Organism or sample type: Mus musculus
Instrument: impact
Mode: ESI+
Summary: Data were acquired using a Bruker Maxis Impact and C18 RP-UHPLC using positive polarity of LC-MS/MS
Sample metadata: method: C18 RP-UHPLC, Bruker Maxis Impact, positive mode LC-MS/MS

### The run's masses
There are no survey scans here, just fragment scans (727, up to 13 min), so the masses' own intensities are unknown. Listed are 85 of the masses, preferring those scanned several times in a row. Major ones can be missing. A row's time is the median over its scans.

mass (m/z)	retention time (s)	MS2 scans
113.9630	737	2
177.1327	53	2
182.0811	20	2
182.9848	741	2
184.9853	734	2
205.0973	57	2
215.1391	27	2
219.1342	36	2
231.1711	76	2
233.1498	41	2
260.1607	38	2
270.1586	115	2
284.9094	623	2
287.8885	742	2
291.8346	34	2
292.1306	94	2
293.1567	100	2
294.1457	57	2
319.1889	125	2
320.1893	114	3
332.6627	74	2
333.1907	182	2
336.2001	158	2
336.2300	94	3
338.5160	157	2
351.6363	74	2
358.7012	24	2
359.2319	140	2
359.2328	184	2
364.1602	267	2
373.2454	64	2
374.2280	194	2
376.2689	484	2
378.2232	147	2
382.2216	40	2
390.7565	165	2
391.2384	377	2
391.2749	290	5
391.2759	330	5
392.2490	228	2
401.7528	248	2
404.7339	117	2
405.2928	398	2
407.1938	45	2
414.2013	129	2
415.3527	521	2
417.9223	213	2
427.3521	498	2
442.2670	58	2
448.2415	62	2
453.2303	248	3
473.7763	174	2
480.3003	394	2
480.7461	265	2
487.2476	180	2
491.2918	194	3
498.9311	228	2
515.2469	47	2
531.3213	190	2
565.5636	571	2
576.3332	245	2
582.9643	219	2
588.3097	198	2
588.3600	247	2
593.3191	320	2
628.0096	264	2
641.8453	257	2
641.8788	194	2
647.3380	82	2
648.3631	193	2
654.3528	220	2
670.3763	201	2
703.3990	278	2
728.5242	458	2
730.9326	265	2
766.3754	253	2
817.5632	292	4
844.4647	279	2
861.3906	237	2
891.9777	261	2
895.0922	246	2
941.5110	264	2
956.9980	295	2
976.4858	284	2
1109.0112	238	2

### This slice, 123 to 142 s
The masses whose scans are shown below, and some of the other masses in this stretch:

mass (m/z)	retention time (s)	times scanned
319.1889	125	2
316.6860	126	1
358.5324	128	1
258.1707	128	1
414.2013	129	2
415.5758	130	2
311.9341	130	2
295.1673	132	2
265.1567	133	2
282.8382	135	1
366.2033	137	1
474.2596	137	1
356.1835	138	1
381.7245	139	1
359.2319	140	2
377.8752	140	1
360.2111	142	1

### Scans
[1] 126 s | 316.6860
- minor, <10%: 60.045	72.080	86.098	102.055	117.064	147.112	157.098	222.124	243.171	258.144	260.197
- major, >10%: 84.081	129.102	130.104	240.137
Low-mass fragments fit 84.081 C5H10N+, 72.080 C4H10N+. Commonly read as 84.081 (lysine or pipecolate immonium), though other structures fit. No formula scored well. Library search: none.

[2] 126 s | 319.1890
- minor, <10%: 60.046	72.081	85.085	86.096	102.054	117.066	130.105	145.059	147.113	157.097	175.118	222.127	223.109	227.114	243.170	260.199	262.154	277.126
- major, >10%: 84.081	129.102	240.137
Low-mass fragments fit 102.054 C4H8NO2+, 86.096 C5H12N+, 84.081 C5H10N+, 72.081 C4H10N+. Commonly read as 84.081 (lysine or pipecolate immonium), though other structures fit. No formula scored well. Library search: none.

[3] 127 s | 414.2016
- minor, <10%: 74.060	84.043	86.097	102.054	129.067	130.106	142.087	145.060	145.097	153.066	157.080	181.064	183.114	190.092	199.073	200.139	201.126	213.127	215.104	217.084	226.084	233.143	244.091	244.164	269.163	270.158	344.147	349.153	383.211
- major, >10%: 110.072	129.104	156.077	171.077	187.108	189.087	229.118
Low-mass fragments fit 145.060 C5H9N2O3+, 102.054 C4H8NO2+, 86.097 C5H12N+. Formula candidates: C22H28N3O5+, score 0.37. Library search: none.

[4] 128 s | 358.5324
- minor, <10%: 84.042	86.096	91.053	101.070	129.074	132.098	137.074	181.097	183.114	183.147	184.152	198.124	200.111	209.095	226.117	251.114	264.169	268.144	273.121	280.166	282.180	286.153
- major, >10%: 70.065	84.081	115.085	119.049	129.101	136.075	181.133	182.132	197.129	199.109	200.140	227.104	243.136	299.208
Low-mass fragments fit 115.085 C5H11N2O+, 101.070 C4H9N2O+, 86.096 C5H12N+, 84.081 C5H10N+, 70.065 C4H8N+. Commonly read as 84.081 (lysine or pipecolate immonium), 70.065 (proline immonium), though other structures fit. No formula scored well. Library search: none.

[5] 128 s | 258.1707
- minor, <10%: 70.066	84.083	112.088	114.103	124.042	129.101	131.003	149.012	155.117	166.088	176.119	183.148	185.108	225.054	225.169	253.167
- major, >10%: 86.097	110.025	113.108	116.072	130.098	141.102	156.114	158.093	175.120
Best ion formula, uncertain: C13H24NO4+. This spectrum alone may not be enough to confirm it.
Possible structures for C13H23NO4 [M+H]+ (probability):
- 4-oxo-4-(2,2,6,6-tetramethylpiperidin-4-yl)oxybutanoic acid, CC1(C)CC(OC(=O)CCC(=O)O)CC(C)(C)N1 (0.26)
- not listed (0.74)

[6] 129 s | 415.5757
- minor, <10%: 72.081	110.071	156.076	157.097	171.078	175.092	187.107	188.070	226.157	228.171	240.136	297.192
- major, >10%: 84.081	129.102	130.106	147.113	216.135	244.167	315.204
Low-mass fragments fit 84.081 C5H10N+, 72.081 C4H10N+. No formula scored well. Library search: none.

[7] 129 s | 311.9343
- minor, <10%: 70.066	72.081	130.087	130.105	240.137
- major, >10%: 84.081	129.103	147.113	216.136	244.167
Low-mass fragments fit 84.081 C5H10N+. Commonly read as 84.081 (lysine or pipecolate immonium), though other structures fit. No formula scored well. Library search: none.

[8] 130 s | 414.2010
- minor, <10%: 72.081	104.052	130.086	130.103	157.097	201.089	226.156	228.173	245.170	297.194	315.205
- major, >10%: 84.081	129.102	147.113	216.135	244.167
Low-mass fragments fit 84.081 C5H10N+, 72.081 C4H10N+. Formula candidates: C22H28N3O5+, score 0.10. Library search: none.

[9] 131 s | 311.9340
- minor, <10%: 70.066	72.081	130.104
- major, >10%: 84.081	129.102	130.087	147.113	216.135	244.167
Low-mass fragments fit 84.081 C5H10N+, 72.081 C4H10N+, 70.066 C4H8N+. Commonly read as 84.081 (lysine or pipecolate immonium), though other structures fit. No formula scored well. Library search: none.

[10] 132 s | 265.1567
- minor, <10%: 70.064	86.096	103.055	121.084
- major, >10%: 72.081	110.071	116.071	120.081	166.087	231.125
Ion C14H21N2O3+, likely [M+H]+ of C14H20N2O3; structure open. Likely class: Carboxylic acids and derivatives.
Possible structures for C14H20N2O3 [M+H]+ (probability):
- Valylphenylalanine, CC(C)C(N)C(=O)NC(Cc1ccccc1)C(=O)O (0.10)
- not listed (0.90)

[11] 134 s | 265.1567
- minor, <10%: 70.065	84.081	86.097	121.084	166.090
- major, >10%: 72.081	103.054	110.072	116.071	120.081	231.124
[M+H]+ of C14H20N2O3; a weak lead is Valylphenylalanine, CC(C)C(N)C(=O)NC(Cc1ccccc1)C(=O)O or something close to it. This scan alone may not settle the call.
Possible structures for C14H20N2O3 [M+H]+ (probability):
- Valylphenylalanine, CC(C)C(N)C(=O)NC(Cc1ccccc1)C(=O)O (0.20)
- not listed (0.80)

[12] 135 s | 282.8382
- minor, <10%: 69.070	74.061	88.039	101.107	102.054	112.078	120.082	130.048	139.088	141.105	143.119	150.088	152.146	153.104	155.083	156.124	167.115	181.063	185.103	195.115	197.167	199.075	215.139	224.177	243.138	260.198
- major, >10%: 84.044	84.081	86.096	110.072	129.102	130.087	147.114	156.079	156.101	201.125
Low-mass fragments fit 74.061 C3H8NO+. No formula scored well. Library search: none.

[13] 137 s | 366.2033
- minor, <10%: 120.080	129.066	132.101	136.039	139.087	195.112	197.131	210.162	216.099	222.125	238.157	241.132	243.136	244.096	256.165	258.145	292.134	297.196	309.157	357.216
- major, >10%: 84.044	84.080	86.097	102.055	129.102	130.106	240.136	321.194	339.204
Best ion formula, uncertain: C18H28N3O5+. This spectrum alone may not be enough to confirm it.

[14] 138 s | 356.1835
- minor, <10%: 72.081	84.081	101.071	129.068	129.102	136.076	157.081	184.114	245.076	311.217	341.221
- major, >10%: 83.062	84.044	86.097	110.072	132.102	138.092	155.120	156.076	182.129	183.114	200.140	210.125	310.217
Precursor loses C6H10O4 to 210.125. Low-mass fragments fit 138.092 C8H12NO+, 136.076 C8H10NO+, 101.071 C4H9N2O+, 86.097 C5H12N+, 84.044 C4H6NO+. No formula scored well. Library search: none.

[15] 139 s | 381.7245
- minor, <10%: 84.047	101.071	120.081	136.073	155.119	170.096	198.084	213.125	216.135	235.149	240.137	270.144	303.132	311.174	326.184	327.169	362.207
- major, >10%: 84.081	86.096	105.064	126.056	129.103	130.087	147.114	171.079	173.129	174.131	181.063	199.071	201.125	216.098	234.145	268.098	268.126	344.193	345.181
Low-mass fragments fit 155.119 C8H15N2O+, 130.087 C6H12NO2+, 101.071 C4H9N2O+, 86.096 C5H12N+, 84.081 C5H10N+. Commonly read as 86.096 (leucine or isoleucine immonium), 84.081 (lysine or pipecolate immonium), though other structures fit. No formula scored well. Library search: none.

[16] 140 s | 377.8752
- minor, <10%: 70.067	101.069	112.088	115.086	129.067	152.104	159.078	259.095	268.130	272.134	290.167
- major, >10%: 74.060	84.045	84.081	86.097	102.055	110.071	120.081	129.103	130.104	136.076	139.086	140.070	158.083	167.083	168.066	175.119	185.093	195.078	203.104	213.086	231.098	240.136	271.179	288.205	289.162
Low-mass fragments fit 102.055 C4H8NO2+, 86.097 C5H12N+, 84.081 C5H10N+, 84.045 C4H6NO+, 74.060 C3H8NO+. Commonly read as 86.097 (leucine or isoleucine immonium), 84.081 (lysine or pipecolate immonium), 84.045 (glutamate or glutamine fragment), though other structures fit. No formula scored well. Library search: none.

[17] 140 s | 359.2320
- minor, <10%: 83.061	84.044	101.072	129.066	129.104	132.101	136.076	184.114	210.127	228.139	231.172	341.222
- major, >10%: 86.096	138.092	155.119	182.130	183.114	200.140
[M+H]+ of C16H30N4O5; a weak lead is Gln-Val-Leu, CC(C)CC(NC(=O)C(NC(=O)C(N)CCC(N)=O)C(C)C)C(=O)O or something close to it. Likely class: Carboxylic acids and derivatives.
Possible structures for C16H30N4O5 [M+H]+ (probability):
- Gln-Val-Leu, CC(C)CC(NC(=O)C(NC(=O)C(N)CCC(N)=O)C(C)C)C(=O)O (0.37)
- Gln-Val-Ile, CCC(C)C(NC(=O)C(NC(=O)C(N)CCC(N)=O)C(C)C)C(=O)O (0.11)
- not listed (0.52)

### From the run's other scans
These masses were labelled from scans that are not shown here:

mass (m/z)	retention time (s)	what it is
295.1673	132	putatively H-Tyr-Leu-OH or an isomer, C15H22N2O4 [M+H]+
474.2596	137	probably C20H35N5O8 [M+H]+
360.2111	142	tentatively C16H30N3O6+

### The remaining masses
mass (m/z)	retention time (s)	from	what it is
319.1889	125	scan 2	not assigned
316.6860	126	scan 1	not assigned
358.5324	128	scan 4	not assigned
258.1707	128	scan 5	tentatively C13H24NO4+
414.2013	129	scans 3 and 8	not assigned
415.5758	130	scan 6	not assigned
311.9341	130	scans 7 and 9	not assigned
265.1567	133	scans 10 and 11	tentatively Valylphenylalanine or an isomer, C14H20N2O3 [M+H]+
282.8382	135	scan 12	not assigned
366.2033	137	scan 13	tentatively C18H28N3O5+
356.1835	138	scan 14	not assigned
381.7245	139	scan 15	not assigned
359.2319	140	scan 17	tentatively Gln-Val-Leu or an isomer, C16H30N4O5 [M+H]+
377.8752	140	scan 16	not assigned